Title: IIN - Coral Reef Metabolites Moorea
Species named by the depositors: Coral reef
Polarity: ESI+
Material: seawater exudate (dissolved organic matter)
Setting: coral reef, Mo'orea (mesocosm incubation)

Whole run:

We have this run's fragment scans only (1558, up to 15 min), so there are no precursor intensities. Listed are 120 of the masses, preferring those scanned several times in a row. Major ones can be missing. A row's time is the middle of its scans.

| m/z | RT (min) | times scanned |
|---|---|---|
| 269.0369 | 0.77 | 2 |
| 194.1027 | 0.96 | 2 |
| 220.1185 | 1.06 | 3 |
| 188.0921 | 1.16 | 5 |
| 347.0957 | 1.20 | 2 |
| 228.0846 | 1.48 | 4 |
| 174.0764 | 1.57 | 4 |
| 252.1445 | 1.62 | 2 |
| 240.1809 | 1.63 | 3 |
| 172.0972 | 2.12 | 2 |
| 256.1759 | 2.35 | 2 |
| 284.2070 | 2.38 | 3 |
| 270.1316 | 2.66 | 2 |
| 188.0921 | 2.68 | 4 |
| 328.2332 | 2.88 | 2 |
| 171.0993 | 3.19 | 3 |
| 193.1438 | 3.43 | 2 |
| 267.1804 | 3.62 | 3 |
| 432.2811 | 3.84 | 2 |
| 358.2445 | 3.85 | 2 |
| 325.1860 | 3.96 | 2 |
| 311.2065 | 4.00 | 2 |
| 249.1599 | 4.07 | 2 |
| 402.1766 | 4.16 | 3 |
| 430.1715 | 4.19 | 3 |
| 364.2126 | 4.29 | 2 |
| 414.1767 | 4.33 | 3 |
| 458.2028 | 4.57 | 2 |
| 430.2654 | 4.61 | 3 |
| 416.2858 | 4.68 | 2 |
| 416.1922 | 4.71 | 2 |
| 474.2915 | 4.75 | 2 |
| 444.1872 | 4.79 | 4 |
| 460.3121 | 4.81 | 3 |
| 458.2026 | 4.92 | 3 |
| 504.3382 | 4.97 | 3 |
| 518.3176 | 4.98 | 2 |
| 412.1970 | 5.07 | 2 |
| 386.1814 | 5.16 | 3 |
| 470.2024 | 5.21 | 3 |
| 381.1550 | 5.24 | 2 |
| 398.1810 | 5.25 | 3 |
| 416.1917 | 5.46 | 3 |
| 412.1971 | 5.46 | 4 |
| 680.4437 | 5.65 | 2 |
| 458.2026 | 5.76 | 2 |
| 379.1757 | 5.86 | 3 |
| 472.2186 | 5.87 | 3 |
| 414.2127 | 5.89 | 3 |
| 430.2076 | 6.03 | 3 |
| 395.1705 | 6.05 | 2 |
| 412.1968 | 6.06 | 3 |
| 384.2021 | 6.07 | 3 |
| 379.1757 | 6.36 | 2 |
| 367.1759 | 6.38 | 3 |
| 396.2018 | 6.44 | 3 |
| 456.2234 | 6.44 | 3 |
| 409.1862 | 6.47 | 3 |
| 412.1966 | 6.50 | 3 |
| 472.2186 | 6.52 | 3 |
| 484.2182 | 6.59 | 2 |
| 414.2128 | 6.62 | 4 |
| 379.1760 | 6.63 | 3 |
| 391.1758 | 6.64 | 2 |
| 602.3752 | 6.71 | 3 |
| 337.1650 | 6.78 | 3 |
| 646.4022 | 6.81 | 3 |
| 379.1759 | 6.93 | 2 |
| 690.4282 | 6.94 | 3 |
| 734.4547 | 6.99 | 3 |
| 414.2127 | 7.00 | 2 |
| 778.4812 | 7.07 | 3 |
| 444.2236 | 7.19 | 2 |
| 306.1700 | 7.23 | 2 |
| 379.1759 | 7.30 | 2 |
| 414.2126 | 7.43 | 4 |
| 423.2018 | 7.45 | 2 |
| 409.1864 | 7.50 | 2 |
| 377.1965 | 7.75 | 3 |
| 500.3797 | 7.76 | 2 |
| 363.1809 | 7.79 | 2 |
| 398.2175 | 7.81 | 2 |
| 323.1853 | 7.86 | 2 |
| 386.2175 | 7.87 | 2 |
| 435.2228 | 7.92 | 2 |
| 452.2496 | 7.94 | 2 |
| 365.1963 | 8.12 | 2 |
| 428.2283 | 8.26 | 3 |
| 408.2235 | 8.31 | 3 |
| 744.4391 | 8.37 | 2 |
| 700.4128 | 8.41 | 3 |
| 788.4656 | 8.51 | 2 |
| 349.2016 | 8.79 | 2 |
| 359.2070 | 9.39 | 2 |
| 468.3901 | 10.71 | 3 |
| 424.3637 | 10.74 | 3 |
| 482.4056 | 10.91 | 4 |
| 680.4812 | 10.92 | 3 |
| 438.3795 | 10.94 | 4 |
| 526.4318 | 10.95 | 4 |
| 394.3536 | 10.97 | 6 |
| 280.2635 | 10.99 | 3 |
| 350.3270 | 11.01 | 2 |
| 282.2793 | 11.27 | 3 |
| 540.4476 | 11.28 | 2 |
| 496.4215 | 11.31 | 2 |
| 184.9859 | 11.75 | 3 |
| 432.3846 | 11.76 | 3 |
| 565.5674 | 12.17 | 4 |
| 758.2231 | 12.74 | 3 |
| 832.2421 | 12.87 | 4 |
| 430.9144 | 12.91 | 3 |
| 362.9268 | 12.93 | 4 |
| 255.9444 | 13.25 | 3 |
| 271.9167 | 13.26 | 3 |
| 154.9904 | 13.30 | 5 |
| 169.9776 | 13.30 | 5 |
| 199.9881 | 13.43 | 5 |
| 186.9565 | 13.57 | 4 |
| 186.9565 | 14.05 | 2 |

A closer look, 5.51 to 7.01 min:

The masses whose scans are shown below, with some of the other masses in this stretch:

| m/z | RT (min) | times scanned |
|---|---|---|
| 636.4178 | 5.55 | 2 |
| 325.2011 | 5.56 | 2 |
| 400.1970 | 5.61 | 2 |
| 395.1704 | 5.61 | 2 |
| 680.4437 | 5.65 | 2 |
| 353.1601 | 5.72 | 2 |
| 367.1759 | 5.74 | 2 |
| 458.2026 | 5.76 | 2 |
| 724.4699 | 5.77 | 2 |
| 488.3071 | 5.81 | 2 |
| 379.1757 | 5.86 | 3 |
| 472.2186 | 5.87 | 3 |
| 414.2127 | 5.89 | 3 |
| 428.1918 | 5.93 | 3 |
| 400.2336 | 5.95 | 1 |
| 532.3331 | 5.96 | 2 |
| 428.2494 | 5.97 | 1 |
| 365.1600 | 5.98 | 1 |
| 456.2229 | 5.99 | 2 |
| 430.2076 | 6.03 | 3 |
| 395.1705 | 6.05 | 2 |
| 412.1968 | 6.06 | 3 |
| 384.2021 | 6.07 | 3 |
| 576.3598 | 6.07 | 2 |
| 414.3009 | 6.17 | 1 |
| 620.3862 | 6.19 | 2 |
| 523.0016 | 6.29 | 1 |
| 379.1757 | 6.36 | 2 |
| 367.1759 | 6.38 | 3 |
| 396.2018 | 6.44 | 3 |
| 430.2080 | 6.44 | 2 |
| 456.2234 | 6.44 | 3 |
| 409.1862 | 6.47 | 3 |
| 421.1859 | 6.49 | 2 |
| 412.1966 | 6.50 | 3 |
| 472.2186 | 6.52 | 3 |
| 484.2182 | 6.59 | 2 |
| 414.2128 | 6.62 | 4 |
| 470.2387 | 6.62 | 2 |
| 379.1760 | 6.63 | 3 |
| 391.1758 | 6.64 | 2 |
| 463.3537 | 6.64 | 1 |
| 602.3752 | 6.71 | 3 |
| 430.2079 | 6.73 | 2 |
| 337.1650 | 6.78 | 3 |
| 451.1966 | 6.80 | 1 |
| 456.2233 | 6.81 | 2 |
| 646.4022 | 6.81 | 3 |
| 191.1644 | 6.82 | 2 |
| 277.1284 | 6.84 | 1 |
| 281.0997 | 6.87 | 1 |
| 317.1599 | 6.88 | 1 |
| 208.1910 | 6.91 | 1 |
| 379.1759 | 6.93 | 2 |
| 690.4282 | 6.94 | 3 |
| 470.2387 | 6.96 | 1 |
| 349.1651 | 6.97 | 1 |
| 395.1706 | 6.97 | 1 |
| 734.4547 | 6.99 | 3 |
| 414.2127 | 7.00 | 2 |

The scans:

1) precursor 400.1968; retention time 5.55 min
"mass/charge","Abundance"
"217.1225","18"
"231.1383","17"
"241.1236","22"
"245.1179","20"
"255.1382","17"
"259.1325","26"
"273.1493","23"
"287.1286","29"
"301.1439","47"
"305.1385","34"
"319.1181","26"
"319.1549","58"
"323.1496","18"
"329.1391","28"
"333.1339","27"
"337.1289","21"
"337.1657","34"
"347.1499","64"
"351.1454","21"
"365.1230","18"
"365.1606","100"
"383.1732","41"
C19H30NO8+; most likely C19H26O8 as [M+NH4]+. No structure assigned.
Peak formulas, by exact mass: m/z 365.1606 C19H25O7+; m/z 351.1454 C18H23O7+; m/z 347.1499 C19H23O6+; m/z 337.1657 C18H25O6+; m/z 337.1289 C17H21O7+; m/z 333.1339 C18H21O6+; m/z 329.1391 C19H21O5+; m/z 323.1496 C17H23O6+; m/z 319.1549 C18H23O5+; m/z 319.1181 C17H19O6+; m/z 305.1385 C17H21O5+; m/z 301.1439 C18H21O4+; m/z 287.1286 C17H19O4+; m/z 273.1493 C17H21O3+; m/z 259.1325 C16H19O3+; m/z 255.1382 C17H19O2+; m/z 241.1236 C16H17O2+; m/z 231.1383 C15H19O2+; m/z 217.1225 C14H17O2+

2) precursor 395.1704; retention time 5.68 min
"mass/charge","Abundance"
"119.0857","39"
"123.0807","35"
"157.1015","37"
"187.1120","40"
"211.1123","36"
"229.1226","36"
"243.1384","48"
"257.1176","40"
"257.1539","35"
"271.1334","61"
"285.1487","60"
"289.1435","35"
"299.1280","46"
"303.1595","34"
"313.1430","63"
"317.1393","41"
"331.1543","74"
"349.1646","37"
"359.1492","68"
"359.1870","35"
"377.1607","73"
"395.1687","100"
The ion is C20H27O8+.
Peak formulas, by exact mass: m/z 395.1687 C20H27O8+ (precursor); m/z 377.1607 C20H25O7+; m/z 359.1492 C20H23O6+; m/z 349.1646 C19H25O6+; m/z 331.1543 C19H23O5+; m/z 317.1393 C18H21O5+; m/z 313.1430 C19H21O4+; m/z 303.1595 C18H23O4+; m/z 299.1280 C18H19O4+; m/z 289.1435 C17H21O4+; m/z 285.1487 C18H21O3+; m/z 271.1334 C17H19O3+; m/z 257.1539 C17H21O2+; m/z 257.1176 C16H17O3+; m/z 243.1384 C16H19O2+; m/z 229.1226 C15H17O2+; m/z 211.1123 C15H15O+; m/z 187.1120 C13H15O+; m/z 157.1015 C12H13+; m/z 123.0807 C8H11O+; m/z 119.0857 C9H11+

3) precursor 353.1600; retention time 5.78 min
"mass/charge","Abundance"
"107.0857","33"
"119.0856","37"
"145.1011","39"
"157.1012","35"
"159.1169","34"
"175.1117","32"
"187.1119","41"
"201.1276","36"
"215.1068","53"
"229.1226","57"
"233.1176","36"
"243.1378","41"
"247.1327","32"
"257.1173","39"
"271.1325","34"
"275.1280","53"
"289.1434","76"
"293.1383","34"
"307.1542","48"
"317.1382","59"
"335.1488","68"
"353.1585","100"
C18H25O7+; most likely C18H24O7 as [M+H]+. No structure assigned.
Peak formulas, by exact mass: m/z 353.1585 C18H25O7+ (precursor); m/z 335.1488 C18H23O6+; m/z 317.1382 C18H21O5+; m/z 307.1542 C17H23O5+; m/z 293.1383 C16H21O5+; m/z 289.1434 C17H21O4+; m/z 275.1280 C16H19O4+; m/z 271.1325 C17H19O3+; m/z 257.1173 C16H17O3+; m/z 247.1327 C15H19O3+; m/z 243.1378 C16H19O2+; m/z 233.1176 C14H17O3+; m/z 229.1226 C15H17O2+; m/z 215.1068 C14H15O2+; m/z 201.1276 C14H17O+; m/z 187.1119 C13H15O+; m/z 175.1117 C12H15O+; m/z 159.1169 C12H15+; m/z 157.1012 C12H13+; m/z 145.1011 C11H13+; m/z 119.0856 C9H11+; m/z 107.0857 C8H11+

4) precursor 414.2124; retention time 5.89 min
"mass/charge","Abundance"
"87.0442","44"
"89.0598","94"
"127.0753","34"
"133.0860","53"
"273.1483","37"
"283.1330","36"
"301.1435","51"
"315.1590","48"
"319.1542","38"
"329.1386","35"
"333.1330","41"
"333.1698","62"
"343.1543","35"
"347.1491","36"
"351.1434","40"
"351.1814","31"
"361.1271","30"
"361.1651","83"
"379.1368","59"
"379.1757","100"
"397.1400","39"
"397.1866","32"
C20H32NO8+; most likely C20H28O8 as [M+NH4]+. No structure assigned.
Peak formulas, by exact mass: m/z 397.1866 C20H29O8+; m/z 379.1757 C20H27O7+; m/z 361.1651 C20H25O6+; m/z 351.1814 C19H27O6+; m/z 351.1434 C18H23O7+; m/z 347.1491 C19H23O6+; m/z 343.1543 C20H23O5+; m/z 333.1698 C19H25O5+; m/z 333.1330 C18H21O6+; m/z 329.1386 C19H21O5+; m/z 319.1542 C18H23O5+; m/z 315.1590 C19H23O4+; m/z 301.1435 C18H21O4+; m/z 283.1330 C18H19O3+; m/z 273.1483 C17H21O3+; m/z 133.0860 C6H13O3+; m/z 127.0753 C7H11O2+; m/z 89.0598 C4H9O2+; m/z 87.0442 C4H7O2+

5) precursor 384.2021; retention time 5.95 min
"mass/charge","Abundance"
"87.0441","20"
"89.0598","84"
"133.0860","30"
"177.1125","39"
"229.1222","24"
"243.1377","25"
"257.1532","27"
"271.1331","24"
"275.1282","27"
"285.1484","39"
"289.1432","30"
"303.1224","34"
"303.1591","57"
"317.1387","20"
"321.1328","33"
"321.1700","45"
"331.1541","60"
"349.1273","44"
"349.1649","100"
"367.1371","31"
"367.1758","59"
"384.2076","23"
C19H30NO7+; most likely C19H26O7 as [M+NH4]+. No structure assigned.
Peak formulas, by exact mass: m/z 367.1758 C19H27O7+; m/z 349.1649 C19H25O6+; m/z 331.1541 C19H23O5+; m/z 321.1700 C18H25O5+; m/z 321.1328 C17H21O6+; m/z 317.1387 C18H21O5+; m/z 303.1591 C18H23O4+; m/z 303.1224 C17H19O5+; m/z 289.1432 C17H21O4+; m/z 285.1484 C18H21O3+; m/z 275.1282 C16H19O4+; m/z 271.1331 C17H19O3+; m/z 257.1532 C17H21O2+; m/z 243.1377 C16H19O2+; m/z 177.1125 C8H17O4+; m/z 133.0860 C6H13O3+; m/z 89.0598 C4H9O2+; m/z 87.0441 C4H7O2+

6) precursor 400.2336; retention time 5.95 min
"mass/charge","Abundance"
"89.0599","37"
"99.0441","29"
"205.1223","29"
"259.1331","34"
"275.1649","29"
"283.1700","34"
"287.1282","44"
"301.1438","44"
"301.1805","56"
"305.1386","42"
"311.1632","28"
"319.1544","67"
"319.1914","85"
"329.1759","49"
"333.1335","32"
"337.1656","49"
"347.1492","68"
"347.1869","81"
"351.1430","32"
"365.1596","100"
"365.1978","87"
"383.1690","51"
C20H34NO7+; most likely C20H30O7 as [M+NH4]+. No structure assigned.
Peak formulas, by exact mass: m/z 347.1869 C20H27O5+; m/z 337.1656 C18H25O6+; m/z 329.1759 C20H25O4+; m/z 319.1914 C19H27O4+; m/z 319.1544 C18H23O5+; m/z 305.1386 C17H21O5+; m/z 301.1805 C19H25O3+; m/z 301.1438 C18H21O4+; m/z 287.1282 C17H19O4+; m/z 283.1700 C19H23O2+; m/z 275.1649 C17H23O3+; m/z 205.1223 C13H17O2+; m/z 99.0441 C5H7O2+; m/z 89.0599 C4H9O2+

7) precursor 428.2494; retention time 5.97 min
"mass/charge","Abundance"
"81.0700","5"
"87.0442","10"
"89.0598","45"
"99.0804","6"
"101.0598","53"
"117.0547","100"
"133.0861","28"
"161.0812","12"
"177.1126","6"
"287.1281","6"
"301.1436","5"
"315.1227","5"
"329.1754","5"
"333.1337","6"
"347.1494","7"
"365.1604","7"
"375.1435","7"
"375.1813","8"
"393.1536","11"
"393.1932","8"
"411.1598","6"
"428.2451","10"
Ranked ion formulas (unconfirmed): C18H38NO10+, score 0.48. By mass alone: 161.0812 C7H13O4+, 133.0861 C6H13O3+, 117.0547 C5H9O3+, 101.0598 C5H9O2+, 99.0804 C6H11O+, 89.0598 C4H9O2+, 87.0442 C4H7O2+. Often a marker: 133.0861 (polyethylene glycol unit), 89.0598 (polyethylene glycol unit); isomers are possible.

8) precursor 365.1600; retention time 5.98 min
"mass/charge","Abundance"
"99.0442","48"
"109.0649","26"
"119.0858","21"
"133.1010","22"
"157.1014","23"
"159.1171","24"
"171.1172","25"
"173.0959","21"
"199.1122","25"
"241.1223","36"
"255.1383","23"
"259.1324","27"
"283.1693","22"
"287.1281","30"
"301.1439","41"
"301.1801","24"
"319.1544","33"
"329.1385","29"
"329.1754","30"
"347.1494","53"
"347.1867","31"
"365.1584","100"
The ion is C19H25O7+.
Peak formulas, by exact mass: m/z 365.1584 C19H25O7+ (precursor); m/z 347.1494 C19H23O6+; m/z 329.1385 C19H21O5+; m/z 319.1544 C18H23O5+; m/z 301.1439 C18H21O4+; m/z 287.1281 C17H19O4+; m/z 259.1324 C16H19O3+; m/z 255.1383 C17H19O2+; m/z 241.1223 C16H17O2+; m/z 199.1122 C14H15O+; m/z 173.0959 C12H13O+; m/z 171.1172 C13H15+; m/z 159.1171 C12H15+; m/z 157.1014 C12H13+; m/z 133.1010 C10H13+; m/z 119.0858 C9H11+; m/z 109.0649 C7H9O+; m/z 99.0442 C5H7O2+

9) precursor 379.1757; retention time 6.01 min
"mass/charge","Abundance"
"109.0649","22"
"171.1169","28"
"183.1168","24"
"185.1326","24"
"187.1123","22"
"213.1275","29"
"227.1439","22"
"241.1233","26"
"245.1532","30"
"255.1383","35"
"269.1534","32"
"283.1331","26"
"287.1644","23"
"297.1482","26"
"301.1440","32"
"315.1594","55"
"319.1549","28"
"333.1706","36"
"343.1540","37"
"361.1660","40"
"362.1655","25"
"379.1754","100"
Appears at about the same time as scan 4, and together they fit one molecule, C20H28O8, as [M+NH4]+ there and [M+H-H2O]+ here. That would make the ion C20H27O7+.
Peak formulas, by exact mass: m/z 379.1754 C20H27O7+ (precursor); m/z 361.1660 C20H25O6+; m/z 343.1540 C20H23O5+; m/z 333.1706 C19H25O5+; m/z 319.1549 C18H23O5+; m/z 315.1594 C19H23O4+; m/z 301.1440 C18H21O4+; m/z 297.1482 C19H21O3+; m/z 287.1644 C18H23O3+; m/z 283.1331 C18H19O3+; m/z 269.1534 C18H21O2+; m/z 255.1383 C17H19O2+; m/z 245.1532 C16H21O2+; m/z 241.1233 C16H17O2+; m/z 227.1439 C16H19O+; m/z 213.1275 C15H17O+; m/z 187.1123 C13H15O+; m/z 185.1326 C14H17+; m/z 183.1168 C14H15+; m/z 171.1169 C13H15+; m/z 109.0649 C7H9O+

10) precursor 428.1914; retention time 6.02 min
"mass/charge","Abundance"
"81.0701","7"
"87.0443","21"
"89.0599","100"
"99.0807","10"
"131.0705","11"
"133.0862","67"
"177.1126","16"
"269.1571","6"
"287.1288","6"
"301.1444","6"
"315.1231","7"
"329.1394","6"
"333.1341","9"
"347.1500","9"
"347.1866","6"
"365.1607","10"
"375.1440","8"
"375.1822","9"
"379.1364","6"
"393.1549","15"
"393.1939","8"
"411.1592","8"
C20H30NO9+; most likely C20H26O9 as [M+NH4]+. No structure assigned.
Peak formulas, by exact mass: m/z 393.1549 C20H25O8+; m/z 375.1440 C20H23O7+; m/z 365.1607 C19H25O7+; m/z 347.1500 C19H23O6+; m/z 333.1341 C18H21O6+; m/z 329.1394 C19H21O5+; m/z 315.1231 C18H19O5+; m/z 301.1444 C18H21O4+; m/z 287.1288 C17H19O4+; m/z 177.1126 C8H17O4+; m/z 133.0862 C6H13O3+; m/z 131.0705 C6H11O3+; m/z 99.0807 C6H11O+; m/z 89.0599 C4H9O2+; m/z 87.0443 C4H7O2+; m/z 81.0701 C6H9+

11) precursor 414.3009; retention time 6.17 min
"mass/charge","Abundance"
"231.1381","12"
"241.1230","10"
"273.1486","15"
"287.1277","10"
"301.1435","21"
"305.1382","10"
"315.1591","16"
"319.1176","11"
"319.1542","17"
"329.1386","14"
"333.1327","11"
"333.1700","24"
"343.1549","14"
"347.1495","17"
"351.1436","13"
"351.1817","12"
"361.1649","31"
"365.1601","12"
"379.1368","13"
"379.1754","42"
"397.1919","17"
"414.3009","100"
Unassigned.

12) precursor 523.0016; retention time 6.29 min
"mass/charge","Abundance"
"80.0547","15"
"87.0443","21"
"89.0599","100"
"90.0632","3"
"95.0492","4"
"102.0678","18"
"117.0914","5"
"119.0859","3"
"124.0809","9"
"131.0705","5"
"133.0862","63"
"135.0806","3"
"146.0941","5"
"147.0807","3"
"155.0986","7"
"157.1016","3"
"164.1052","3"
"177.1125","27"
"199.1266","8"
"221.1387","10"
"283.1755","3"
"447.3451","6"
By mass alone: 133.0862 C6H13O3+, 131.0705 C6H11O3+, 89.0599 C4H9O2+, 87.0443 C4H7O2+. Often a marker: 133.0862 (polyethylene glycol unit), 89.0599 (polyethylene glycol unit); isomers are possible.

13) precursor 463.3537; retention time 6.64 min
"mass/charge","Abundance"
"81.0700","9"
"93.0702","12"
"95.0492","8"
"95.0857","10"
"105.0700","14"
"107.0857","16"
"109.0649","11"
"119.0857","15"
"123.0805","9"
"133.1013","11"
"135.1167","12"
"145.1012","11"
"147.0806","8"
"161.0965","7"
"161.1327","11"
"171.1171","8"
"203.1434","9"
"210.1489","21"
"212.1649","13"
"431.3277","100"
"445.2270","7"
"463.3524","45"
C27H47N2O4+; most likely C27H46N2O4 as [M+H]+. No structure assigned.
Peak formulas, by exact mass: m/z 463.3524 C27H47N2O4+ (precursor); m/z 431.3277 C26H43N2O3+; m/z 212.1649 C12H22NO2+; m/z 210.1489 C12H20NO2+; m/z 203.1434 C14H19O+; m/z 171.1171 C13H15+; m/z 161.1327 C12H17+; m/z 161.0965 C11H13O+; m/z 147.0806 C10H11O+; m/z 145.1012 C11H13+; m/z 135.1167 C10H15+; m/z 133.1013 C10H13+; m/z 123.0805 C8H11O+; m/z 119.0857 C9H11+; m/z 109.0649 C7H9O+; m/z 107.0857 C8H11+; m/z 105.0700 C8H9+; m/z 95.0857 C7H11+; m/z 95.0492 C6H7O+; m/z 93.0702 C7H9+; m/z 81.0700 C6H9+

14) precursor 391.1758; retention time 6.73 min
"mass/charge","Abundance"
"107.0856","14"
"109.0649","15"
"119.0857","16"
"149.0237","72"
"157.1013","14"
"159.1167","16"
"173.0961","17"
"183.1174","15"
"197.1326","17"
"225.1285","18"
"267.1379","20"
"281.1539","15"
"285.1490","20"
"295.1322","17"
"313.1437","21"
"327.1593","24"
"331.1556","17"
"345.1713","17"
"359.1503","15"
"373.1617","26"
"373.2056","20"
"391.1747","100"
C21H27O7+; most likely C21H26O7 as [M+H]+. No structure assigned. This scan alone may not settle the call.
Peak formulas, by exact mass: m/z 391.1747 C21H27O7+ (precursor); m/z 359.1503 C20H23O6+; m/z 327.1593 C20H23O4+; m/z 313.1437 C19H21O4+; m/z 285.1490 C18H21O3+; m/z 281.1539 C19H21O2+; m/z 267.1379 C18H19O2+; m/z 225.1285 C16H17O+; m/z 197.1326 C15H17+; m/z 183.1174 C14H15+; m/z 173.0961 C12H13O+; m/z 159.1167 C12H15+; m/z 157.1013 C12H13+; m/z 149.0237 C8H5O3+; m/z 119.0857 C9H11+; m/z 109.0649 C7H9O+; m/z 107.0856 C8H11+

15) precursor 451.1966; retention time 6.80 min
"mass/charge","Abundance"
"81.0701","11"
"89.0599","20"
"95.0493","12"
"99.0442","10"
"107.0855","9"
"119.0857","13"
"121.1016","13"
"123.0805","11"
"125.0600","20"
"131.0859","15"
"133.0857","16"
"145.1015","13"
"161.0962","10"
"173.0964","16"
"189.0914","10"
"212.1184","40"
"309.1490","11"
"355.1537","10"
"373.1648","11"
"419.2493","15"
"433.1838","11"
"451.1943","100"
Tentative composition C23H31O9+.
Peak formulas, by exact mass: m/z 451.1943 C23H31O9+ (precursor); m/z 373.1648 C21H25O6+; m/z 355.1537 C21H23O5+; m/z 309.1490 C20H21O3+; m/z 189.0914 C12H13O2+; m/z 173.0964 C12H13O+; m/z 161.0962 C11H13O+; m/z 145.1015 C11H13+; m/z 133.0857 C6H13O3+; m/z 131.0859 C10H11+; m/z 125.0600 C7H9O2+; m/z 123.0805 C8H11O+; m/z 121.1016 C9H13+; m/z 119.0857 C9H11+; m/z 107.0855 C8H11+; m/z 99.0442 C5H7O2+; m/z 95.0493 C6H7O+; m/z 89.0599 C4H9O2+; m/z 81.0701 C6H9+

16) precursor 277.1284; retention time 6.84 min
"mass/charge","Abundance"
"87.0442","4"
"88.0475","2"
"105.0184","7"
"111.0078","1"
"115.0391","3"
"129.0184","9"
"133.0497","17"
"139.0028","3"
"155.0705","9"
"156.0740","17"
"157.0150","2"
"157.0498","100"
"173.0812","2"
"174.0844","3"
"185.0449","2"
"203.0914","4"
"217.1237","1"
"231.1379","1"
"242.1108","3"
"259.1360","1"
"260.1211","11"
Tentatively Triethyl citrate, CCOC(=O)CC(O)(CC(=O)OCC)C(=O)OCC or a related isomer (C12H20O7, [M+H]+). Another ion of the same compound would help confirm this.
Peak formulas, by exact mass: m/z 203.0914 C9H15O5+; m/z 157.0498 C7H9O4+; m/z 155.0705 C8H11O3+; m/z 133.0497 C5H9O4+; m/z 129.0184 C5H5O4+; m/z 105.0184 C3H5O4+; m/z 87.0442 C4H7O2+

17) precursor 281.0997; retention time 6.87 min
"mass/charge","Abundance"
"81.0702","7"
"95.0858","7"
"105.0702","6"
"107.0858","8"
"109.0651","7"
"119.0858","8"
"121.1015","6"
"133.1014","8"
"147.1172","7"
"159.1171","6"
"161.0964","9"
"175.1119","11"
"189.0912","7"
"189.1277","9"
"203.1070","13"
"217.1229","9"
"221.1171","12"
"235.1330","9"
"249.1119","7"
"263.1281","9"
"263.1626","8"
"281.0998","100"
The ion is C12H18NaO6+. Another ion of the same compound would help confirm this.

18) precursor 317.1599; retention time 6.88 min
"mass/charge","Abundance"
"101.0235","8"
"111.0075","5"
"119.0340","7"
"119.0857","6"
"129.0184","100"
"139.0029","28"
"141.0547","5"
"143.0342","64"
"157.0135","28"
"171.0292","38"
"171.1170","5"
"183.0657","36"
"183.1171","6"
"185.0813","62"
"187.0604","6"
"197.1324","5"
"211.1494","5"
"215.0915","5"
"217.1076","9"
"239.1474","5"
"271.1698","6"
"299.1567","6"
C15H25O7+; most likely C15H24O7 as [M+H]+. No structure assigned.
Peak formulas, by exact mass: m/z 217.1076 C10H17O5+; m/z 215.0915 C10H15O5+; m/z 187.0604 C8H11O5+; m/z 185.0813 C9H13O4+; m/z 183.1171 C14H15+; m/z 183.0657 C9H11O4+; m/z 171.1170 C13H15+; m/z 171.0292 C7H7O5+; m/z 157.0135 C6H5O5+; m/z 143.0342 C6H7O4+; m/z 141.0547 C7H9O3+; m/z 129.0184 C5H5O4+; m/z 119.0857 C9H11+; m/z 119.0340 C4H7O4+; m/z 111.0075 C5H3O3+; m/z 101.0235 C4H5O3+

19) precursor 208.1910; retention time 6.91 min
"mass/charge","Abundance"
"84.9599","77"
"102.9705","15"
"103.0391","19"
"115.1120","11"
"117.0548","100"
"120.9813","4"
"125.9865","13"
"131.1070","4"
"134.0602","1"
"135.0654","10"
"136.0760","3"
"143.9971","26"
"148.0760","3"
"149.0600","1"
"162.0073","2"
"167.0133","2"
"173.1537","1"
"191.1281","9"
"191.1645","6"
Tentative composition C10H26NO3+. This scan alone may not settle the call. Some main peaks are unassigned, so the spectrum may be mixed.

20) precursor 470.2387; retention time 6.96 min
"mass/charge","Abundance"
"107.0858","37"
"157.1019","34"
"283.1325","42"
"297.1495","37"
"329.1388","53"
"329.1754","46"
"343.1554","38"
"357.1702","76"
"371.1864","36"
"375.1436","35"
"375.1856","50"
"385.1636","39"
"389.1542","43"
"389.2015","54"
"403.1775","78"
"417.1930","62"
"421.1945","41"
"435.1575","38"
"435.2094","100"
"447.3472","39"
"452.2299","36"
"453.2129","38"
The ion is C23H36NO9+. This scan alone may not settle the call.
Peak formulas, by exact mass: m/z 453.2129 C23H33O9+; m/z 452.2299 C23H34NO8+; m/z 375.1436 C20H23O7+; m/z 371.1864 C22H27O5+; m/z 357.1702 C21H25O5+; m/z 343.1554 C20H23O5+; m/z 329.1754 C20H25O4+; m/z 157.1019 C12H13+; m/z 107.0858 C8H11+

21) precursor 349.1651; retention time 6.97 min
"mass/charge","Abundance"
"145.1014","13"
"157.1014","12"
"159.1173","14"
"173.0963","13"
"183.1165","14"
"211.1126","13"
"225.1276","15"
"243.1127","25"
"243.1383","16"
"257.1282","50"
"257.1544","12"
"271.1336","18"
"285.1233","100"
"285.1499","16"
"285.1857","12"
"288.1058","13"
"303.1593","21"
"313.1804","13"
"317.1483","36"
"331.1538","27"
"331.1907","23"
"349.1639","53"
C19H25O6+; most likely C19H24O6 as [M+H]+. No structure assigned.
Peak formulas, by exact mass: m/z 349.1639 C19H25O6+ (precursor); m/z 331.1538 C19H23O5+; m/z 303.1593 C18H23O4+; m/z 285.1499 C18H21O3+; m/z 271.1336 C17H19O3+; m/z 257.1544 C17H21O2+; m/z 243.1383 C16H19O2+; m/z 225.1276 C16H17O+; m/z 211.1126 C15H15O+; m/z 183.1165 C14H15+; m/z 173.0963 C12H13O+; m/z 159.1173 C12H15+; m/z 157.1014 C12H13+; m/z 145.1014 C11H13+

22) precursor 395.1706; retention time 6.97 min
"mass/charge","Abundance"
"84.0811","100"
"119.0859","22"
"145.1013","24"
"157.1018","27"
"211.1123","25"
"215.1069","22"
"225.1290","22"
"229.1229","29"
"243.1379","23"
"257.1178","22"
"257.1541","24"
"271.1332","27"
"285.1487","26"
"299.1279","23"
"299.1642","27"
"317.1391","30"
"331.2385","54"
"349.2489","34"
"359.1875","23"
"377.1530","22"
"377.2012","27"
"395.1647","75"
Losses from the precursor: C6H12O6 to 215.1069. By mass alone: 157.1018 C12H13+, 145.1013 C11H13+, 119.0859 C9H11+, 84.0811 C5H10N+. Often a marker: 84.0811 (lysine or pipecolate immonium); isomers are possible.

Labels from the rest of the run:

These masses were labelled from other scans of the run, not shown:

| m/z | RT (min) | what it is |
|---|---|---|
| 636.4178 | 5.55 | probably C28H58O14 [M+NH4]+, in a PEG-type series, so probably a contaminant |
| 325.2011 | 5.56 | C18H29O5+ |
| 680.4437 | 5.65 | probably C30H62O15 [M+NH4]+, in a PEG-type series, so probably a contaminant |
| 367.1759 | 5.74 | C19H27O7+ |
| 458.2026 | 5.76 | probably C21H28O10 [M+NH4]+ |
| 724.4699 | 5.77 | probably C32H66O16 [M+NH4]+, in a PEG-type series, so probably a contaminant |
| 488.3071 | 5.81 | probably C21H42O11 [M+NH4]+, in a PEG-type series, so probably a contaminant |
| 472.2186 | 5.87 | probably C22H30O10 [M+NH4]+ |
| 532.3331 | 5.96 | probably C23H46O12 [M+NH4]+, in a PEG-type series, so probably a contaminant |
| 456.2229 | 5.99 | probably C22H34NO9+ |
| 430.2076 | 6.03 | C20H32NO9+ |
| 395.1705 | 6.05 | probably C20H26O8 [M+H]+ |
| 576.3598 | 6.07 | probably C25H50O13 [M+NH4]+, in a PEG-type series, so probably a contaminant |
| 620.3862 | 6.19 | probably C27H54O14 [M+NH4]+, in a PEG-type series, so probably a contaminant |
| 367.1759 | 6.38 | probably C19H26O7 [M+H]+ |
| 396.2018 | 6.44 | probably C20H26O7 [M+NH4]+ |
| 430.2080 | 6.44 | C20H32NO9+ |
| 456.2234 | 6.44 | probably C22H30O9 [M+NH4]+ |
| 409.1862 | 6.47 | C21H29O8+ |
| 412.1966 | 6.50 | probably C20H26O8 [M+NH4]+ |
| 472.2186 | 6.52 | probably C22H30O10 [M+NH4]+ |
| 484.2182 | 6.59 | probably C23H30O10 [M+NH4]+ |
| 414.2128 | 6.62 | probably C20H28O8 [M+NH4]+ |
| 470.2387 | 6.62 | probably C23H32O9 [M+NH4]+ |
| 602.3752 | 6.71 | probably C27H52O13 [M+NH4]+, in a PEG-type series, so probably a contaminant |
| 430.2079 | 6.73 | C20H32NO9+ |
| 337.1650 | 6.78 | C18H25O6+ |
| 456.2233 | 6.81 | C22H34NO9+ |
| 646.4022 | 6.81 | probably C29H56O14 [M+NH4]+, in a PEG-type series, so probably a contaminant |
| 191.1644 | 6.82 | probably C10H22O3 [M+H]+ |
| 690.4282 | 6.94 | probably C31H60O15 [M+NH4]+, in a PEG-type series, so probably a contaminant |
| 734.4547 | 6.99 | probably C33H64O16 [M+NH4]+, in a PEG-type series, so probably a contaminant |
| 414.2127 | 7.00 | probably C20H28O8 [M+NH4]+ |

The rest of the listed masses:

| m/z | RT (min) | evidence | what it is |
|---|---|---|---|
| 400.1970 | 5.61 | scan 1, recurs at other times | probably C19H26O8 [M+NH4]+ (perhaps background, or a peak's tail) |
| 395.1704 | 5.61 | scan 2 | C20H27O8+ |
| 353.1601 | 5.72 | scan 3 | probably C18H24O7 [M+H]+ |
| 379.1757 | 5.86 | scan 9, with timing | probably [M+H-H2O]+ of the molecule that gives 414.2127 (C20H28O8) |
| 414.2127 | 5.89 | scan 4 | probably C20H28O8 [M+NH4]+ |
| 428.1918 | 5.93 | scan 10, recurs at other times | probably C20H26O9 [M+NH4]+ (perhaps background, or a peak's tail) |
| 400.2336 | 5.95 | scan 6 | probably C20H30O7 [M+NH4]+ |
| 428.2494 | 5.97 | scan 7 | unknown |
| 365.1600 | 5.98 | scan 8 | C19H25O7+ |
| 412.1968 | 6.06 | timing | probably [M+NH4]+ of the molecule that gives 395.1705 (C20H26O8) |
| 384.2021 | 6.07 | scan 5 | probably C19H26O7 [M+NH4]+ |
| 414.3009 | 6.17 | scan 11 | unknown |
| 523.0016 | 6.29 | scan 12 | unknown |
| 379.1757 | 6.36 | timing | probably [M+H]+ of the molecule that gives 396.2018 (C20H26O7) |
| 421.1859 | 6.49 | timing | probably [M+H-H2O]+ of the molecule that gives 456.2234 (C22H30O9) |
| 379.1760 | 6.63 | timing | probably [M+H-H2O]+ of the molecule that gives 414.2128 (C20H28O8) |
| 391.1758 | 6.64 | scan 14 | probably C21H26O7 [M+H]+ |
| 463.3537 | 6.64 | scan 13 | probably C27H46N2O4 [M+H]+ |
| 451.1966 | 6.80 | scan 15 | tentatively C23H31O9+ |
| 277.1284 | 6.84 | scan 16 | tentatively Triethyl citrate or an isomer, C12H20O7 [M+H]+, usually a lab contaminant |
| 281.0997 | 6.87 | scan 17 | probably C12H18NaO6+ |
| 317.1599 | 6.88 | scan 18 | probably C15H24O7 [M+H]+ |
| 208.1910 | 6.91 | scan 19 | tentatively C10H26NO3+ (the spectrum may be mixed) |
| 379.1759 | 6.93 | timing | probably [M+H-H2O]+ of the molecule that gives 414.2127 (C20H28O8) |
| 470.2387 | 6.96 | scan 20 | probably C23H36NO9+ |
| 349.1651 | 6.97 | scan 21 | probably C19H24O6 [M+H]+ |
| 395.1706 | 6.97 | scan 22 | unknown |

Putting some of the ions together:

- At 5.89 min, 2 masses probably come from one molecule, C20H28O8: 414.2127 [M+NH4]+ and 379.1757 [M+H-H2O]+.
- At 6.05 min, 2 masses probably come from one molecule, C20H26O8: 395.1705 [M+H]+ and 412.1968 [M+NH4]+.
- At 6.44 min, 2 masses probably come from one molecule, C20H26O7: 396.2018 [M+NH4]+ and 379.1757 [M+H]+.
- At 6.44 min, 2 masses probably come from one molecule, C22H30O9: 456.2234 [M+NH4]+ and 421.1859 [M+H-H2O]+.
- At 6.62 min, 2 masses probably come from one molecule, C20H28O8: 414.2128 [M+NH4]+ and 379.1760 [M+H-H2O]+.
- At 7.00 min, 2 masses probably come from one molecule, C20H28O8: 414.2127 [M+NH4]+ and 379.1759 [M+H-H2O]+.